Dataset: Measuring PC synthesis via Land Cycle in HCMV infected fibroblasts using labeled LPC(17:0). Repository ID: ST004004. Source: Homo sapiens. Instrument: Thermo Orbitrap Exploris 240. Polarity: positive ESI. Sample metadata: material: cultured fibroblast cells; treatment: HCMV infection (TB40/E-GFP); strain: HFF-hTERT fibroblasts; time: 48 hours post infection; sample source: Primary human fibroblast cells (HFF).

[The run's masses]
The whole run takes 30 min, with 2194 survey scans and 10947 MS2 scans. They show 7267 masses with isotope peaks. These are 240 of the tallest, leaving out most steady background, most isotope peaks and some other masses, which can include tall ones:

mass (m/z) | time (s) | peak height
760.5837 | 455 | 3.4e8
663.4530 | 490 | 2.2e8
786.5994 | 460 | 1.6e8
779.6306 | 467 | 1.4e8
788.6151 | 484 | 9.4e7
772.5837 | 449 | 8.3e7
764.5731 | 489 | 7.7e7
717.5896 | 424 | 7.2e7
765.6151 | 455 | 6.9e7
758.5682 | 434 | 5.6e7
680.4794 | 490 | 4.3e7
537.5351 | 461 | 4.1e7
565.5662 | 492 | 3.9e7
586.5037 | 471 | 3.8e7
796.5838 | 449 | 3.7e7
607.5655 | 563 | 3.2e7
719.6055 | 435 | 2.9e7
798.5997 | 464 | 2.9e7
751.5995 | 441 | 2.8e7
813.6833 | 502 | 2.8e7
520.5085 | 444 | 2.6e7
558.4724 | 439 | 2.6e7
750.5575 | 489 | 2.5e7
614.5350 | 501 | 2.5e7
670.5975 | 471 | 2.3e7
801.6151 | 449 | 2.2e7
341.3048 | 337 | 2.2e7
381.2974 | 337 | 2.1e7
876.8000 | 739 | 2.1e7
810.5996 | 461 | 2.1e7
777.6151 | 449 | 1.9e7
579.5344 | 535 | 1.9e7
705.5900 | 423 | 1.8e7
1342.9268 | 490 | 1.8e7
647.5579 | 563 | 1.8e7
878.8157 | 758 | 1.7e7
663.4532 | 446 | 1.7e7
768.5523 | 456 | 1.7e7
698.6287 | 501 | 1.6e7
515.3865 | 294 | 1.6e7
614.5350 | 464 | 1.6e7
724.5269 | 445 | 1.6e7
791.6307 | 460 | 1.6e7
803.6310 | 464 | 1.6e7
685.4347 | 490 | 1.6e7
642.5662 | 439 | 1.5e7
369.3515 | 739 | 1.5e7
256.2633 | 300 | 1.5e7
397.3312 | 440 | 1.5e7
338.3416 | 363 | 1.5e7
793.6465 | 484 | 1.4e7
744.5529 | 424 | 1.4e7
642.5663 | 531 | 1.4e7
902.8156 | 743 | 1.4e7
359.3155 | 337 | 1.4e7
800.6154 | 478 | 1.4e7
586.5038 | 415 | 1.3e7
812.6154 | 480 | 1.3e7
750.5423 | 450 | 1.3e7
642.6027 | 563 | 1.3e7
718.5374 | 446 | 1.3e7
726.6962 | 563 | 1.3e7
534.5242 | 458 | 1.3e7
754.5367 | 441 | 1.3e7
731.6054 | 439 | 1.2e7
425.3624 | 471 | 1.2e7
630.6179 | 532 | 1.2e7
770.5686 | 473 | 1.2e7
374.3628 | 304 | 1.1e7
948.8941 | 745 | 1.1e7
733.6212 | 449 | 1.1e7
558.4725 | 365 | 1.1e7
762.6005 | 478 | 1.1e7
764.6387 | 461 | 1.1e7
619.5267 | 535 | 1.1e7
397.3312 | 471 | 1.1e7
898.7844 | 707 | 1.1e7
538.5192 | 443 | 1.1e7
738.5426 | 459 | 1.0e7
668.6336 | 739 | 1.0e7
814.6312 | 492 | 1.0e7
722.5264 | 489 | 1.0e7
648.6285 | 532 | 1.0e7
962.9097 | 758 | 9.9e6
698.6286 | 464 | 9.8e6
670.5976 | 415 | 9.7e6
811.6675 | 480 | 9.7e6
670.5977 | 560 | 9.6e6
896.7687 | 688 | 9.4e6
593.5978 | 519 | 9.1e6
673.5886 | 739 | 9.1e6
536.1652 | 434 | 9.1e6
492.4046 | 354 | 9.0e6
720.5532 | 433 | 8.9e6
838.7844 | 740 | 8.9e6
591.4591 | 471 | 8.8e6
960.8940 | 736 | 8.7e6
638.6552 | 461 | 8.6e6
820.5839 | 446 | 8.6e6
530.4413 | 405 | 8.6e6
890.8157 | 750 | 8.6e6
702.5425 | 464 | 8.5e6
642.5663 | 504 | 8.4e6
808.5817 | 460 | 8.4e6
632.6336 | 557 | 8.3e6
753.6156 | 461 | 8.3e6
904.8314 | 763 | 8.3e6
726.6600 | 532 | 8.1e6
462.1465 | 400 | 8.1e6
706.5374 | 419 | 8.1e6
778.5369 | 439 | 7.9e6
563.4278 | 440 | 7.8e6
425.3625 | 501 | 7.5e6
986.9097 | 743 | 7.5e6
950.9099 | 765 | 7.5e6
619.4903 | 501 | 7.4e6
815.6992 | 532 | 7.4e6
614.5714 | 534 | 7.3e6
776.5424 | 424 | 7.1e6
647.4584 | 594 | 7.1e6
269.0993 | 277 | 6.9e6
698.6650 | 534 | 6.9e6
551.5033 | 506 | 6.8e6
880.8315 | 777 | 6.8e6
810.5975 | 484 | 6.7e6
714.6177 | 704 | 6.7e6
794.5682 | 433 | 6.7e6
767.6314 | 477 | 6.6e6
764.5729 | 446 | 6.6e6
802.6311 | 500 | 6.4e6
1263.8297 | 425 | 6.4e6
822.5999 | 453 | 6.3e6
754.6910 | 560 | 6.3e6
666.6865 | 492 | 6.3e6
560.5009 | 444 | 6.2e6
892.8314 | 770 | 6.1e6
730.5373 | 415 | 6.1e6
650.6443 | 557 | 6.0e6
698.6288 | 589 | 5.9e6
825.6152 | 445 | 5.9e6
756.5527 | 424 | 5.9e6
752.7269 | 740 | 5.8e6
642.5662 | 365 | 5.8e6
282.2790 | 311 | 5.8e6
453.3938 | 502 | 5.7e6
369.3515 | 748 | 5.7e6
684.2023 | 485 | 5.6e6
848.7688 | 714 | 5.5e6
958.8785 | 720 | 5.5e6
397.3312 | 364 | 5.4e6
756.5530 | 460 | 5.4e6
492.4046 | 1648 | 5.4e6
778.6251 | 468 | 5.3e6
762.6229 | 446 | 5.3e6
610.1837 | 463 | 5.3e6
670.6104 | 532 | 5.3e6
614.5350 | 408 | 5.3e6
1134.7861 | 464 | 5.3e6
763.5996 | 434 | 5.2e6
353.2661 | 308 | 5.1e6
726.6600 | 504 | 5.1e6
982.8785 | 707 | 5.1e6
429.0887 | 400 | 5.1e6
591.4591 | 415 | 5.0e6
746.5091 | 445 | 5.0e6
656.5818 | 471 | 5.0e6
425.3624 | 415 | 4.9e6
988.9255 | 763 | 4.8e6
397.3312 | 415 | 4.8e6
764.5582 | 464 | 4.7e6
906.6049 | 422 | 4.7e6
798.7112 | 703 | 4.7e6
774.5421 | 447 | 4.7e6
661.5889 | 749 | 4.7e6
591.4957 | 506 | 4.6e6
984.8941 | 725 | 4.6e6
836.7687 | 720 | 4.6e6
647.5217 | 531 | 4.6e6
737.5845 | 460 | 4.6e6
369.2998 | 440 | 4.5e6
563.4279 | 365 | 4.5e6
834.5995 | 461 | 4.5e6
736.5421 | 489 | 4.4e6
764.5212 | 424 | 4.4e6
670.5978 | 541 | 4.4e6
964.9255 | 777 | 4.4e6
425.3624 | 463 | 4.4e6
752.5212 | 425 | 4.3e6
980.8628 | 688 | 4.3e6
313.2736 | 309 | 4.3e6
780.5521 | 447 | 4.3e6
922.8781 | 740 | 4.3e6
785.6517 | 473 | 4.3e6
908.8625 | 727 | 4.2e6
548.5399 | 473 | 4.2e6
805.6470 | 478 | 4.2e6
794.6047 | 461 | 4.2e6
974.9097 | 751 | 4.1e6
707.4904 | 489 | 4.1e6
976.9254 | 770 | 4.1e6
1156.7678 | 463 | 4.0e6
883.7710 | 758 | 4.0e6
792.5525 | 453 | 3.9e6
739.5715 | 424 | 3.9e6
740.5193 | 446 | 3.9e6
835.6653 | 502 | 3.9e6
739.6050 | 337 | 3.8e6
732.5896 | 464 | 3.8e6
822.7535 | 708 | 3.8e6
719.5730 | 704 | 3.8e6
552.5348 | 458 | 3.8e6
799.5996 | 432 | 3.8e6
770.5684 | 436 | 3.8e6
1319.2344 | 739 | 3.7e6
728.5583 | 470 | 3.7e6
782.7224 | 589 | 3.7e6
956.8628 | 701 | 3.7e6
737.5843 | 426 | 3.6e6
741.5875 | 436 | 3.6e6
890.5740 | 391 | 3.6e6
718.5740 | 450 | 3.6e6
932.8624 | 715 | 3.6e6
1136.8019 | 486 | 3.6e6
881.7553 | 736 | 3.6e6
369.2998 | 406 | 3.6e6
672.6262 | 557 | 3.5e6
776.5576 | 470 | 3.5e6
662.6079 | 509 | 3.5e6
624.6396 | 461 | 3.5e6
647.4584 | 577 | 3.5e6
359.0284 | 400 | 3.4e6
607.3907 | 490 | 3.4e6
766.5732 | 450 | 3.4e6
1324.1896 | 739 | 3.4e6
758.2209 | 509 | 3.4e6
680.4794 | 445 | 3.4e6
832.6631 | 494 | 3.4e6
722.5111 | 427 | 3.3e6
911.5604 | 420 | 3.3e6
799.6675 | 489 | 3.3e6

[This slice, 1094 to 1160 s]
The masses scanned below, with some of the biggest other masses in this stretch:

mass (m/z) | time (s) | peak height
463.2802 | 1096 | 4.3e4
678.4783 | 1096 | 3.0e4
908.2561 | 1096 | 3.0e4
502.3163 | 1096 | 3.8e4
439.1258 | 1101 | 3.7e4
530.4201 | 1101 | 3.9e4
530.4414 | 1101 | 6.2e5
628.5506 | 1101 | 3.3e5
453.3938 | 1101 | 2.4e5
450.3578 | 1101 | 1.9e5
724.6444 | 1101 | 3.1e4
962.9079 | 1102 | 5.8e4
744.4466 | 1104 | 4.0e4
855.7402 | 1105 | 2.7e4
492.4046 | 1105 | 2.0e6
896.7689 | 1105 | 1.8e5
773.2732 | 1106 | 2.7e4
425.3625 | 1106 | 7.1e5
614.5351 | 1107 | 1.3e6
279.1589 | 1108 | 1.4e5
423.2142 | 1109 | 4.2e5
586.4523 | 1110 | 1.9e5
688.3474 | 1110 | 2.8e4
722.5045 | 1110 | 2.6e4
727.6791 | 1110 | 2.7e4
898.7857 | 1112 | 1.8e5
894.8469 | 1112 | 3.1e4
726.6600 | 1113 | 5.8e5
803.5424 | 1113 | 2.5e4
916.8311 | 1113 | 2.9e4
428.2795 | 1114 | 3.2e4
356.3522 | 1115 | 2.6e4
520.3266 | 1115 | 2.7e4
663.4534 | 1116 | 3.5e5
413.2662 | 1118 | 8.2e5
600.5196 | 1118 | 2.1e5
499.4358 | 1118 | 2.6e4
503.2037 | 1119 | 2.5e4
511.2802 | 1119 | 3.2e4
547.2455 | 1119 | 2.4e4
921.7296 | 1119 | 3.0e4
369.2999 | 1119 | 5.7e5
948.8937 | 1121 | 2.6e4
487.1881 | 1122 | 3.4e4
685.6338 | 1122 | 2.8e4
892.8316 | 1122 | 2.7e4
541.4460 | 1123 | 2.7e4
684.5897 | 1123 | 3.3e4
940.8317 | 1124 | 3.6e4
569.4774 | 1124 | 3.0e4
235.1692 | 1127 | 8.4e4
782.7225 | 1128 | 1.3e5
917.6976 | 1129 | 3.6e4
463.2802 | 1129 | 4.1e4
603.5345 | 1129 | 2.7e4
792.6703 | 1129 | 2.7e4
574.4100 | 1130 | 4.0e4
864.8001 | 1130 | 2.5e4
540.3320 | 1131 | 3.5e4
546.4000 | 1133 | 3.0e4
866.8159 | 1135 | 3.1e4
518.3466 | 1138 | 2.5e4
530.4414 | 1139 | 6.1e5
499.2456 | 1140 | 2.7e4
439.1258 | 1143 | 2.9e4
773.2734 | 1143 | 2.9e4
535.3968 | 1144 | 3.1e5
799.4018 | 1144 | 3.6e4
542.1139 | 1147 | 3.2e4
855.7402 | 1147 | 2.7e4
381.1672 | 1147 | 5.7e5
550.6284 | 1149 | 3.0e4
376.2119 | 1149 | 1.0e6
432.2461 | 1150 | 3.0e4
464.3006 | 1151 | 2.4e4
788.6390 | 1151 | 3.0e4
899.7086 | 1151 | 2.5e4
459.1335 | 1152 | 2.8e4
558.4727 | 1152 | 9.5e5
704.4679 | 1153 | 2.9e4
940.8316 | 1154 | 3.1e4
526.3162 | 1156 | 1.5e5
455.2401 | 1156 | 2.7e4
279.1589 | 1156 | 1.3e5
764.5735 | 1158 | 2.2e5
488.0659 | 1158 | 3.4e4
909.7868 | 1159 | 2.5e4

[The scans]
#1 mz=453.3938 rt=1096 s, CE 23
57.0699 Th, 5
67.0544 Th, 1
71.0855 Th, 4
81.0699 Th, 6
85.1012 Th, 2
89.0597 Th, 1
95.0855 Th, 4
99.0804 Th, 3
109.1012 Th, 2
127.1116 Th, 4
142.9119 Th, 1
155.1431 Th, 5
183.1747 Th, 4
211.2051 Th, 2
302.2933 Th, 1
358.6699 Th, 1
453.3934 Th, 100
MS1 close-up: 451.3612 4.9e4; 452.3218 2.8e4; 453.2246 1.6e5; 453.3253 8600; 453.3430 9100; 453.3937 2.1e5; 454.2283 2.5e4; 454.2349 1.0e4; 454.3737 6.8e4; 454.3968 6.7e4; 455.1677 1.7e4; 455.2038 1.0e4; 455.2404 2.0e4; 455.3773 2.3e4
Composition C28H53O4+; not identified further. Possibly formed in the source.
Annotated peaks: 453.3934 C28H53O4+ precursor | 211.2051 C14H27O+ | 183.1747 C12H23O+ | 155.1431 C10H19O+ | 127.1116 C8H15O+ | 109.1012 C8H13+ | 99.0804 C6H11O+ | 95.0855 C7H11+ | 85.1012 C6H13+ | 81.0699 C6H9+ | 71.0855 C5H11+ | 67.0544 C5H7+ | 57.0699 C4H9+

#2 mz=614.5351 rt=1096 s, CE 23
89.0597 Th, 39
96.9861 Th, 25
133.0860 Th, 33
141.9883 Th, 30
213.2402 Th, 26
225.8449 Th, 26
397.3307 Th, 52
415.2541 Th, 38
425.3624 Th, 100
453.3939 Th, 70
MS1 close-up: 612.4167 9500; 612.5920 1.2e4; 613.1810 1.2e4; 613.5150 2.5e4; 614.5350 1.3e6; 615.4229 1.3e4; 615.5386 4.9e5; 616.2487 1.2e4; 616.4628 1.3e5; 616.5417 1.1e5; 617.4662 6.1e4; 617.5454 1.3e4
C36H72NO6+; most likely C36H68O6 as [M+NH4]+. No structure assigned. Likely class: Glycerolipids.
Annotated peaks: 453.3939 C28H53O4+ | 425.3624 C26H49O4+ | 397.3307 C24H45O4+

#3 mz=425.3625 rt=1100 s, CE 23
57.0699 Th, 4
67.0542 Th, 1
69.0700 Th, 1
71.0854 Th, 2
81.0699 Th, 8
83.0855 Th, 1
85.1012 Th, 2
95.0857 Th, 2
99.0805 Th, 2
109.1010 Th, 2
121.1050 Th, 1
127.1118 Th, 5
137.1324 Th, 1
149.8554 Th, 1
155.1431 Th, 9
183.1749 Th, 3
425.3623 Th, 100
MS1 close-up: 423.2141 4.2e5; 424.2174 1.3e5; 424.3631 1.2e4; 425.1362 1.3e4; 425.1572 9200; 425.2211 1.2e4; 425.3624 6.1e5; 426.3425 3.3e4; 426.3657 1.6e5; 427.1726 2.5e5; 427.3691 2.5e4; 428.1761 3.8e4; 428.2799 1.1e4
Composition C26H49O4+; not identified further. Possibly formed in the source.
Annotated peaks: 425.3623 C26H49O4+ precursor | 183.1749 C12H23O+ | 155.1431 C10H19O+ | 137.1324 C10H17+ | 127.1118 C8H15O+ | 109.1010 C8H13+ | 99.0805 C6H11O+ | 95.0857 C7H11+ | 85.1012 C6H13+ | 83.0855 C6H11+ | 81.0699 C6H9+ | 71.0854 C5H11+ | 69.0700 C5H9+ | 67.0542 C5H7+ | 57.0699 C4H9+

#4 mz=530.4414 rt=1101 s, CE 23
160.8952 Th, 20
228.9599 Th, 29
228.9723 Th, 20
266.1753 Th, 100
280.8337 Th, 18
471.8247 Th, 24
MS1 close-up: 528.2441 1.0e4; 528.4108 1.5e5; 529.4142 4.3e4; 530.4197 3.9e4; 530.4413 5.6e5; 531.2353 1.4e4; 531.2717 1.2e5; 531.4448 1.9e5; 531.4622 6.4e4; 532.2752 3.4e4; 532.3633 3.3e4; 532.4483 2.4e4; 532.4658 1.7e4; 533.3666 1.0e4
Ion formula probably C30H60NO6+. A better scan would help confirm this. Much of the strong signal is not assigned to this ion.

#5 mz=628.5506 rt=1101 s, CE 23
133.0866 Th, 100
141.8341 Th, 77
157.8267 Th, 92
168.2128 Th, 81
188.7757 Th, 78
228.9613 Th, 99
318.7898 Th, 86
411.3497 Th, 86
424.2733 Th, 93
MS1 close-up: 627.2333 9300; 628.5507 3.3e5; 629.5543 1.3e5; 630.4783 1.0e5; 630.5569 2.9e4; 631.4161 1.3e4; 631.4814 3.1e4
C37H74NO6+; most likely C37H70O6 as [M+NH4]+. No structure assigned. Much of the strong signal is not assigned to this ion.

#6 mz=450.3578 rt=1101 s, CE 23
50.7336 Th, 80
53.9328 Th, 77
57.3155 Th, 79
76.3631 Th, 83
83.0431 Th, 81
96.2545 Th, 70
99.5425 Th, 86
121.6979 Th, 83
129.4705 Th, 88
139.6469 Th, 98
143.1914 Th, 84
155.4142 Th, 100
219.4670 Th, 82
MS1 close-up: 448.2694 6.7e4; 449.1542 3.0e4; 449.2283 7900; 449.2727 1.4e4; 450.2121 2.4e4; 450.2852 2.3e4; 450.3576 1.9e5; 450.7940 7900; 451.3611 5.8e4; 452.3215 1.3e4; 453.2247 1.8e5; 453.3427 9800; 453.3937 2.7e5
Ion formula probably C27H48NO4+. A better scan would help confirm this. Much of the strong signal is not assigned to this ion.

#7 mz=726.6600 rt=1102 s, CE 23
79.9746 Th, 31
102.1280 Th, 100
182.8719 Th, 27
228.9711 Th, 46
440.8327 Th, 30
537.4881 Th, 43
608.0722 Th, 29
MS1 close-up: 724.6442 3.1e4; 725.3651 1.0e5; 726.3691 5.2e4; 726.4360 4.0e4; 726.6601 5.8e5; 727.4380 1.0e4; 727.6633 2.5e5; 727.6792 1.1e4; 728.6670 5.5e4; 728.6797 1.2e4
Composition C44H88NO6+; not identified further. Likely class: Glycerolipids.
Annotated peaks: 537.4881 C34H65O4+

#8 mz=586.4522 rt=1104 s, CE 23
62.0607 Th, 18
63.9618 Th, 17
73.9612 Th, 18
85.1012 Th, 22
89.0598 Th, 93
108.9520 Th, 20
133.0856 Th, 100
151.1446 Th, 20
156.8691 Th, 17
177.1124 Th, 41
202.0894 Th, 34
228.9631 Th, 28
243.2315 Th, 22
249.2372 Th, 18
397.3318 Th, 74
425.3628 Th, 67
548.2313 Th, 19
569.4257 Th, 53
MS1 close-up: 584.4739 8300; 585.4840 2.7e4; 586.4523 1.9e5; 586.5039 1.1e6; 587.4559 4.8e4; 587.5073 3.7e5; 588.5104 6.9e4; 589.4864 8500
C29H64NO10+; most likely C29H60O10 as [M+NH4]+. No structure assigned. Likely class: Organooxygen compounds. A better scan would help confirm this. The spectrum may be mixed.
Candidates for C29H60O10 [M+NH4]+, with the chance of each: CCCCCCCCCCCOCCOCCOCCOCCOCCOCCOCCOCCOCCO: 47% | something else: 53%
Annotated peaks: 569.4257 C29H61O10+ | 425.3628 C26H49O4+ | 243.2315 C15H31O2+ | 177.1124 C8H17O4+ | 133.0856 C6H13O3+ | 89.0598 C4H9O2+ | 85.1012 C6H13+

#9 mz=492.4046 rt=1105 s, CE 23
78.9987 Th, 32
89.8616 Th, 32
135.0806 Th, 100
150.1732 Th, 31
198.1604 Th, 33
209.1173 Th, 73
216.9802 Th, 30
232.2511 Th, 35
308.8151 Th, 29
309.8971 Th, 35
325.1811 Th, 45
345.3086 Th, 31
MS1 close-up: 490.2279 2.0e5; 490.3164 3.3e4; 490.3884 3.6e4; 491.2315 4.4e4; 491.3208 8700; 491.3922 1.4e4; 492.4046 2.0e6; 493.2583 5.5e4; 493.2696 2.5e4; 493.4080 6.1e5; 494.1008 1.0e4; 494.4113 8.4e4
Ion formula probably C30H54NO4+.

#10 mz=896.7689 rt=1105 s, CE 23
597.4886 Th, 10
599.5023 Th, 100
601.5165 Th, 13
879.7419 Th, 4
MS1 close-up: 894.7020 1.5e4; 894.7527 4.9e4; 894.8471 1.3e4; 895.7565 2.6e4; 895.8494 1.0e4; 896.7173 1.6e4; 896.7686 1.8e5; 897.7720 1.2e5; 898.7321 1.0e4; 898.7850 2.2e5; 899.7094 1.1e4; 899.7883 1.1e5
Lipid: TG 54:6 (C57H98O6, [M+NH4]+).
Annotated peaks: 879.7419 C57H99O6+ | 599.5023 C39H67O4+ | 597.4886 C39H65O4+

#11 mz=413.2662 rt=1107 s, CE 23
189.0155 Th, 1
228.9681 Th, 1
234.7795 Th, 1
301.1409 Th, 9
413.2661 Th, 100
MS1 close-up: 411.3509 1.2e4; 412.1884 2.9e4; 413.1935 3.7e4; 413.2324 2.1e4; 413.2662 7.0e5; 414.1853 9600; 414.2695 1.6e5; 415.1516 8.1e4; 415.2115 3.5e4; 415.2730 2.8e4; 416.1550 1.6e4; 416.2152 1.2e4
[M+Na]+ of C24H38O4; a weak lead is Diisooctyl phthalate, CC(C)CCCCCOC(=O)c1ccccc1C(=O)OCCCCCC(C)C or something close to it. Likely class: Benzene and substituted derivatives.
Annotated peaks: 413.2661 C24H38NaO4+ precursor | 301.1409 C16H22NaO4+ | 189.0155 C8H6NaO4+

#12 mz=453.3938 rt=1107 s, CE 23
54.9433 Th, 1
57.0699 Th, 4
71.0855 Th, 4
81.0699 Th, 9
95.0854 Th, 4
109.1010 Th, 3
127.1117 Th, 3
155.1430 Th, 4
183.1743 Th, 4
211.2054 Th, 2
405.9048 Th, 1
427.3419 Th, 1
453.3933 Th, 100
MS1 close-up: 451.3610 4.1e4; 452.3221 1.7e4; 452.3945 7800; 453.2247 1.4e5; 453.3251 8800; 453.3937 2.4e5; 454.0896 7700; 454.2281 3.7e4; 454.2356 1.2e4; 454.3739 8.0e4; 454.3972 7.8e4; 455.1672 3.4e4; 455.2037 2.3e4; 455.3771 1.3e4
Composition C28H53O4+; not identified further. Possibly formed in the source.
Annotated peaks: 453.3933 C28H53O4+ precursor | 211.2054 C14H27O+ | 183.1743 C12H23O+ | 155.1430 C10H19O+ | 127.1117 C8H15O+ | 109.1010 C8H13+ | 95.0854 C7H11+ | 81.0699 C6H9+ | 71.0855 C5H11+ | 57.0699 C4H9+

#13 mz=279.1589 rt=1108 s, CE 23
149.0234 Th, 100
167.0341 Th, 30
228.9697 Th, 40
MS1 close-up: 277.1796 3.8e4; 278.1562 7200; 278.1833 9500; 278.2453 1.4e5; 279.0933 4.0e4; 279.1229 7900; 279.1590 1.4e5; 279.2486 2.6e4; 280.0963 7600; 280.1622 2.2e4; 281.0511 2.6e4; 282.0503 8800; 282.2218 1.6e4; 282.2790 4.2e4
Composition C16H23O4+; not identified further. Likely class: Benzene and substituted derivatives.
Candidates for C16H22O4 [M+H]+, with the chance of each: Diisobutyl phthalate, CC(C)COC(=O)c1ccccc1C(=O)OCC(C)C: 37% | MEHP, CCCCC(CC)COC(=O)c1ccccc1C(=O)O: 6% | Octyl hydrogen phthalate, CCCCCCCCOC(=O)c1ccccc1C(=O)O: 6% | Dibutyl phthalate, CCCCOC(=O)c1ccccc1C(=O)OCCCC: 5% | 2-Methyl butyl propyl phthalate, CCCOC(=O)c1ccccc1C(=O)OCC(C)CC: 4% | something else: 42%
Annotated peaks: 167.0341 C8H7O4+ | 149.0234 C8H5O3+

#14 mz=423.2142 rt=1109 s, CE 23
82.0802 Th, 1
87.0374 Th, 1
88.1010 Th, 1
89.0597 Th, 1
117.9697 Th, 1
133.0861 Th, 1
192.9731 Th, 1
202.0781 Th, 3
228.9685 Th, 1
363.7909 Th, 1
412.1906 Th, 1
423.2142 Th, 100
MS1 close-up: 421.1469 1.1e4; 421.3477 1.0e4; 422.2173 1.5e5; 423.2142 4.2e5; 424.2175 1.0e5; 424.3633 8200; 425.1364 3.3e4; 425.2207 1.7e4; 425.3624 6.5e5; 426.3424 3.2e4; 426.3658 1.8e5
Tentative formulas, best first: C19H36O8P+, score 0.29. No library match.

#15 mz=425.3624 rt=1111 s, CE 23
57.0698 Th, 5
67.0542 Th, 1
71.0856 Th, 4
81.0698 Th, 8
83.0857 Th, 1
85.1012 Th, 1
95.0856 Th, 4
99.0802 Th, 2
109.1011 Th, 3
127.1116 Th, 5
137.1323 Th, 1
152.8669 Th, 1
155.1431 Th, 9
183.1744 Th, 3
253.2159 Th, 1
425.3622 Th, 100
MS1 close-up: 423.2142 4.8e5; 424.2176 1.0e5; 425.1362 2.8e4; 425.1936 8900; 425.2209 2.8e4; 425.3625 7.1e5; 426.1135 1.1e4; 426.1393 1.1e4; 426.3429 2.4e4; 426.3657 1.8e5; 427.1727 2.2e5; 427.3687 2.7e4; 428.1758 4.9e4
Composition C26H49O4+; not identified further. Possibly formed in the source.
Annotated peaks: 425.3622 C26H49O4+ precursor | 253.2159 C16H29O2+ | 183.1744 C12H23O+ | 155.1431 C10H19O+ | 137.1323 C10H17+ | 127.1116 C8H15O+ | 109.1011 C8H13+ | 99.0802 C6H11O+ | 95.0856 C7H11+ | 85.1012 C6H13+ | 83.0857 C6H11+ | 81.0698 C6H9+ | 71.0856 C5H11+ | 67.0542 C5H7+ | 57.0698 C4H9+

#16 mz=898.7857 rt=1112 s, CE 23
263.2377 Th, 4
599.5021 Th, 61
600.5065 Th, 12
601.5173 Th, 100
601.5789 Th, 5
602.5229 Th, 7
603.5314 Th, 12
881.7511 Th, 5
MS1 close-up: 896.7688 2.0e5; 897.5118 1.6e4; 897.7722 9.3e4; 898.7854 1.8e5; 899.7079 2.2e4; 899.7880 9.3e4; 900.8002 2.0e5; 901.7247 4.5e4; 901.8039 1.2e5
Level 3: TG 54:5 | C57H100O6 | [M+NH4]+.
Annotated peaks: 601.5173 C39H69O4+ | 599.5021 C39H67O4+ | 263.2377 C18H31O+

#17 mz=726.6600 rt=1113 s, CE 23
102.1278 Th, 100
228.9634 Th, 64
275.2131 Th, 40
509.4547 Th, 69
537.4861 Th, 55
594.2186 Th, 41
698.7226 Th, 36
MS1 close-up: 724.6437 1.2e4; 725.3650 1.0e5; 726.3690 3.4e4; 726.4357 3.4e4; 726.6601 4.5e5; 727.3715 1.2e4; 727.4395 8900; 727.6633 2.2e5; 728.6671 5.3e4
Composition C44H88NO6+; not identified further. Likely class: Glycerolipids. A better scan would help confirm this.
Annotated peaks: 537.4861 C34H65O4+ | 509.4547 C32H61O4+

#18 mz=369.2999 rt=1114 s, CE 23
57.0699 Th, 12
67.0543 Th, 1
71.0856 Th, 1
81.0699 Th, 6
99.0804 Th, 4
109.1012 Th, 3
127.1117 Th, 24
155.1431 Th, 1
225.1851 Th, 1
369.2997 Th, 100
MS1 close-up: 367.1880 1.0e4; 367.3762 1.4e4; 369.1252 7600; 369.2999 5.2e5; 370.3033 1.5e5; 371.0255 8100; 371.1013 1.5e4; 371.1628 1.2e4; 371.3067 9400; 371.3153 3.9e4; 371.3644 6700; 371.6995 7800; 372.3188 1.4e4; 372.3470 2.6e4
Composition C22H41O4+; not identified further. Likely class: Fatty Acyls.
Annotated peaks: 369.2997 C22H41O4+ precursor | 225.1851 C14H25O2+ | 155.1431 C10H19O+ | 127.1117 C8H15O+ | 109.1012 C8H13+ | 99.0804 C6H11O+ | 81.0699 C6H9+ | 71.0856 C5H11+ | 67.0543 C5H7+ | 57.0699 C4H9+

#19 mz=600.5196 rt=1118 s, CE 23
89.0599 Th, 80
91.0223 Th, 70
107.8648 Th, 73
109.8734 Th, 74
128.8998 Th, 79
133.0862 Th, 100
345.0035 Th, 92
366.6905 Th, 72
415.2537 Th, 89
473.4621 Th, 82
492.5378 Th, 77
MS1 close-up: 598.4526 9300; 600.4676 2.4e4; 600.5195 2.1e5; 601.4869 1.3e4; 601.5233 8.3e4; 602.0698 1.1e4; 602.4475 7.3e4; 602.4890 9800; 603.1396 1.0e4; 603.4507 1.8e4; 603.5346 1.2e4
Ion formula probably C35H70NO6+. The call may need more than this one scan.

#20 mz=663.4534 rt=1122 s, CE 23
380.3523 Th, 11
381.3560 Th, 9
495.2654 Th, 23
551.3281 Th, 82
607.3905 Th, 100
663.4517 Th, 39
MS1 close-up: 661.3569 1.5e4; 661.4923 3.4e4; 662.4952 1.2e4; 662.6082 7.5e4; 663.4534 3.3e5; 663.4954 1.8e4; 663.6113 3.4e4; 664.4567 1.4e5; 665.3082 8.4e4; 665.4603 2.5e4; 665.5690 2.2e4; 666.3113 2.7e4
C42H63O4P, [M+H]+: Tris(2,4-di-tert-butylphenyl)phosphate or an isomer (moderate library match). CC(C)(C)c1ccc(OP(=O)(Oc2ccc(C(C)(C)C)cc2C(C)(C)C)Oc2ccc(C(C)(C)C)cc2C(C)(C)C)c(C(C)(C)C)c1. (Organic phosphoric acids and derivatives).
Annotated peaks: 663.4517 C42H64O4P+ precursor | 607.3905 C38H56O4P+ | 551.3281 C34H48O4P+ | 495.2654 C30H40O4P+

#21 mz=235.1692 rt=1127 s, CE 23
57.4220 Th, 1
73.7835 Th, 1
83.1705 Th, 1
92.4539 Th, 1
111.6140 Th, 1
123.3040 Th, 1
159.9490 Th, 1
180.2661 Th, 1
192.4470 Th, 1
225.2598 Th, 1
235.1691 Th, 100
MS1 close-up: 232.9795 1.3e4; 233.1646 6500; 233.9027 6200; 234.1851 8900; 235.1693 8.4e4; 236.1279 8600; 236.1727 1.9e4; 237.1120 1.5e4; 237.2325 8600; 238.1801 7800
Ion formula probably C15H23O2+. A better scan would help confirm this.

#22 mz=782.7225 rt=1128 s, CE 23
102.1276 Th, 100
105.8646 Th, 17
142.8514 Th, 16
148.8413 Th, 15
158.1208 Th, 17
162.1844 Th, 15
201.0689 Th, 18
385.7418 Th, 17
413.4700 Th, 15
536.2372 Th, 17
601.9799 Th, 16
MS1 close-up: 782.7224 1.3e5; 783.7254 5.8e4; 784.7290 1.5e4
Composition C48H96NO6+; not identified further.

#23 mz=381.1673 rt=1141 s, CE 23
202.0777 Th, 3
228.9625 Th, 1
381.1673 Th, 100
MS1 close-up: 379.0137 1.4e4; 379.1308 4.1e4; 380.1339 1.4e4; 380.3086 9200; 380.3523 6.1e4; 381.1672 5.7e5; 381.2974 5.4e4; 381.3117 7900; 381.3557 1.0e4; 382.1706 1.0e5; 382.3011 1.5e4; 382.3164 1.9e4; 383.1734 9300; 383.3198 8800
Ion formula probably C21H26NaO5+. Another ion of the same compound would help confirm this.
Annotated peaks: 381.1673 C21H26NaO5+ precursor | 202.0777 C16H10+•

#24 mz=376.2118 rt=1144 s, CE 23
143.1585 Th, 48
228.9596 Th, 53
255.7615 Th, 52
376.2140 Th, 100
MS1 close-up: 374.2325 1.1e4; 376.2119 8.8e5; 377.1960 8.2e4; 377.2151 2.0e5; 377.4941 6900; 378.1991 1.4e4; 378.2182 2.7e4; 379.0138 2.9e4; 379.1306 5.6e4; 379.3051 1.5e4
Ion formula probably C21H30NO5+. A better scan would help confirm this. Much of the strong signal is not assigned to this ion.

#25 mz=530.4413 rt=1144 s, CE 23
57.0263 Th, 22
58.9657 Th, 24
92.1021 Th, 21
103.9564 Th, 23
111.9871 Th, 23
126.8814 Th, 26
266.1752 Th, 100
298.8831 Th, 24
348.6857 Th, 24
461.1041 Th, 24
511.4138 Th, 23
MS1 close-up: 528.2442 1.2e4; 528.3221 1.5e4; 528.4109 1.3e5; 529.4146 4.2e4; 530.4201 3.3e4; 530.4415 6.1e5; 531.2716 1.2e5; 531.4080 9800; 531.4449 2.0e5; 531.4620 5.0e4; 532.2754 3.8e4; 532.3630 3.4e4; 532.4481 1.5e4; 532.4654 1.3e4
Ion formula probably C30H60NO6+. A better scan would help confirm this. Much of the strong signal is not assigned to this ion.

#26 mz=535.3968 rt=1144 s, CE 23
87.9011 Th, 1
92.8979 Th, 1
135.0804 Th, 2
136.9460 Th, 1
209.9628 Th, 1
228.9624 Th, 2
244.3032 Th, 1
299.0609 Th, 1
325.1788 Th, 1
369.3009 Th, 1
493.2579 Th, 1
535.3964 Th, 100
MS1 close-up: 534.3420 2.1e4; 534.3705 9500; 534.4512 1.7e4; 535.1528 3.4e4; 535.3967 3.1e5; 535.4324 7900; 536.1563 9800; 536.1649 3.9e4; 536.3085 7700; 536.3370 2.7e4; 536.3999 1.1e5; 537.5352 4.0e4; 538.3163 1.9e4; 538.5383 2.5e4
Ion formula probably C30H56NaO6+. Another ion of the same compound would help confirm this.

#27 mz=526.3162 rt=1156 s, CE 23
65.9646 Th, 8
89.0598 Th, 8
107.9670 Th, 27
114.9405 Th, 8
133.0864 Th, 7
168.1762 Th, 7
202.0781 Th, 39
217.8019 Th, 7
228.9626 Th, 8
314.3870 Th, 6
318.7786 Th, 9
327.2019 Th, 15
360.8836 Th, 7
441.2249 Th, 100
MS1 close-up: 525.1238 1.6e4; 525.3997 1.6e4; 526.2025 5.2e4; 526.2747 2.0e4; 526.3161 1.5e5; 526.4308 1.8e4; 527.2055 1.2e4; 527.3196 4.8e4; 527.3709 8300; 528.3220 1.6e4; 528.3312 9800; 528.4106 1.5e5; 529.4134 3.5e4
No confident formula. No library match.

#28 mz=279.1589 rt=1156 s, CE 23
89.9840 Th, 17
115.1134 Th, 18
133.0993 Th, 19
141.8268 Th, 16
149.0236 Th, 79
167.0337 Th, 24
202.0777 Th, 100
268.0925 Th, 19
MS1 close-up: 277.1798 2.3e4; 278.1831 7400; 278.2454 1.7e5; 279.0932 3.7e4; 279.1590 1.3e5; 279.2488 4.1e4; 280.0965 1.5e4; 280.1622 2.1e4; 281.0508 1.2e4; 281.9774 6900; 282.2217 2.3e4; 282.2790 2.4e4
Ion formula probably C16H23O4+.

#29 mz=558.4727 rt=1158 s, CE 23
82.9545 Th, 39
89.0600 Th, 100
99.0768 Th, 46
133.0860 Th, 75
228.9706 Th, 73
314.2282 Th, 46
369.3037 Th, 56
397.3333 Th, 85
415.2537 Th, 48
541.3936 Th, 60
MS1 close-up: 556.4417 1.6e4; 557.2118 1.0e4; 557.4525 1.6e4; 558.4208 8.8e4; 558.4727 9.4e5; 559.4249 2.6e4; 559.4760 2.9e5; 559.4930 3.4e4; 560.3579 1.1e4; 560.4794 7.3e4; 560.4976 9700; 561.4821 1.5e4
Composition C32H64NO6+; not identified further. A better scan would help confirm this. Much of the strong signal is not assigned to this ion.

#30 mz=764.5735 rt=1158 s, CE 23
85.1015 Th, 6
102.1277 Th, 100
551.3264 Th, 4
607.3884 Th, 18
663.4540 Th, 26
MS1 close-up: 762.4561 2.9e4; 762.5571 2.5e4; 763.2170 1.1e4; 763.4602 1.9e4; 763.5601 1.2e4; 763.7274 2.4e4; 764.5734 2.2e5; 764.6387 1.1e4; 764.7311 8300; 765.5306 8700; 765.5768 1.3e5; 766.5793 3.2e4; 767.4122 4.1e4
No confident formula. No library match.

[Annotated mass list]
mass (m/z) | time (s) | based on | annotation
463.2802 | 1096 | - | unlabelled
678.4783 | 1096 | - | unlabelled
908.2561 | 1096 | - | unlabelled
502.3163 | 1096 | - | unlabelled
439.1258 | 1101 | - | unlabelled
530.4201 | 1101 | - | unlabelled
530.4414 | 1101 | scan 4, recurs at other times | tentatively C30H60NO6+ (the spectrum may be mixed) (perhaps background, or a peak's tail)
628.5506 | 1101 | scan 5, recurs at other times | probably C37H70O6 [M+NH4]+ (the spectrum may be mixed) (perhaps background, or a peak's tail)
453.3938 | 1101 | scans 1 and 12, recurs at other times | C28H53O4+ (perhaps background, or a peak's tail)
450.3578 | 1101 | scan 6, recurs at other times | tentatively C27H48NO4+ (the spectrum may be mixed) (perhaps background, or a peak's tail)
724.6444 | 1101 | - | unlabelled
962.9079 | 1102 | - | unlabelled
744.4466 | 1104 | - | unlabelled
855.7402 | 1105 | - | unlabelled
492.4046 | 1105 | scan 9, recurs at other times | tentatively C30H54NO4+ (perhaps background, or a peak's tail)
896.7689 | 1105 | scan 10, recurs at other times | TG 54:6, C57H98O6 [M+NH4]+ (perhaps background, or a peak's tail)
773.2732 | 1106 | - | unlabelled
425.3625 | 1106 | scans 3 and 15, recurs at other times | C26H49O4+ (perhaps background, or a peak's tail)
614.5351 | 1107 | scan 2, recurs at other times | probably C36H68O6 [M+NH4]+ (perhaps background, or a peak's tail)
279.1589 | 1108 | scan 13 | C16H23O4+
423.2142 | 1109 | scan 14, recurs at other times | unlabelled (perhaps background, or a peak's tail)
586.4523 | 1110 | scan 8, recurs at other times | probably C29H60O10 [M+NH4]+ (the spectrum may be mixed) (perhaps background, or a peak's tail)
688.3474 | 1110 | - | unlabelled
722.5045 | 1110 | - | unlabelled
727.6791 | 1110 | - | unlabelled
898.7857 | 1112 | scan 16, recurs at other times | TG 54:5, C57H100O6 [M+NH4]+ (perhaps background, or a peak's tail)
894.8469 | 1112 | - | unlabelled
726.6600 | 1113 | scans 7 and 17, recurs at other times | C44H88NO6+ (perhaps background, or a peak's tail)
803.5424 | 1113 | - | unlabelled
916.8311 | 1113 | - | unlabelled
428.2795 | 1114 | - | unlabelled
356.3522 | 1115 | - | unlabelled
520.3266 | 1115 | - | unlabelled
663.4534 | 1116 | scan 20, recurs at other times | tentatively Tris(2,4-di-tert-butylphenyl)phosphate or an isomer, C42H63O4P [M+H]+, usually a lab contaminant (perhaps background, or a peak's tail)
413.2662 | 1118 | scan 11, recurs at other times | tentatively Diisooctyl phthalate or an isomer, C24H38O4 [M+Na]+, usually a lab contaminant (perhaps background, or a peak's tail)
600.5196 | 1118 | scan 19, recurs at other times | tentatively C35H70NO6+ (perhaps background, or a peak's tail)
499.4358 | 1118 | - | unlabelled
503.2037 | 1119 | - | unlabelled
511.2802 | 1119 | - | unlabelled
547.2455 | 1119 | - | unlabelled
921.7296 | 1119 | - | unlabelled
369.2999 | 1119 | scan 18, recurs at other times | C22H41O4+ (perhaps background, or a peak's tail)
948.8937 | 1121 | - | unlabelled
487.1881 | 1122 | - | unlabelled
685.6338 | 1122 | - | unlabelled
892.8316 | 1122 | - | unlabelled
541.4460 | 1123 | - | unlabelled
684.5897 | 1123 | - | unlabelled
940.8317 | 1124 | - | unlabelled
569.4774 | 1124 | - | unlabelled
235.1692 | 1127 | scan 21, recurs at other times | tentatively C15H23O2+ (perhaps background, or a peak's tail)
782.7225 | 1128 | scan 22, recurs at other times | probably C48H96NO6+ (perhaps background, or a peak's tail)
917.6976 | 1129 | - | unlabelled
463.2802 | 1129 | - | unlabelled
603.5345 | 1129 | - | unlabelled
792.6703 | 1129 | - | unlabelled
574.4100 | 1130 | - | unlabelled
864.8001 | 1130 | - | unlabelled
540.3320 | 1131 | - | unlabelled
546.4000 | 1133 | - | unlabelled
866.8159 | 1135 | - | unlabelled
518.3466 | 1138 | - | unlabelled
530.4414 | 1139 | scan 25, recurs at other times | tentatively C30H60NO6+ (the spectrum may be mixed) (perhaps background, or a peak's tail)
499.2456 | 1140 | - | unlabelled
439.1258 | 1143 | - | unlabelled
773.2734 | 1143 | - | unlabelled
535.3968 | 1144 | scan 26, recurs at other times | tentatively C30H56NaO6+ (perhaps background, or a peak's tail)
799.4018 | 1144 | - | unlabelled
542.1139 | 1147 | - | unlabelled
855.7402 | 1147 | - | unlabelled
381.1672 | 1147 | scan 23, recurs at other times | tentatively C21H26NaO5+ (perhaps background, or a peak's tail)
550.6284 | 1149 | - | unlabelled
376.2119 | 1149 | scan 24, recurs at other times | tentatively C21H30NO5+ (the spectrum may be mixed) (perhaps background, or a peak's tail)
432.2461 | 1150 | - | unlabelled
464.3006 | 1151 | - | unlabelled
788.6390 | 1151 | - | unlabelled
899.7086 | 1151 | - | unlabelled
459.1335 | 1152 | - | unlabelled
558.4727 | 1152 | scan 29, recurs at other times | probably C32H64NO6+ (the spectrum may be mixed) (perhaps background, or a peak's tail)
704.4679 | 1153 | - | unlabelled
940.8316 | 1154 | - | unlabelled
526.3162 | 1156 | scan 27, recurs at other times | unlabelled (perhaps background, or a peak's tail)
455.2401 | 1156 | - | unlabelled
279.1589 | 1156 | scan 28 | tentatively C16H23O4+
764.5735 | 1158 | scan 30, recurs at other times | unlabelled (perhaps background, or a peak's tail)
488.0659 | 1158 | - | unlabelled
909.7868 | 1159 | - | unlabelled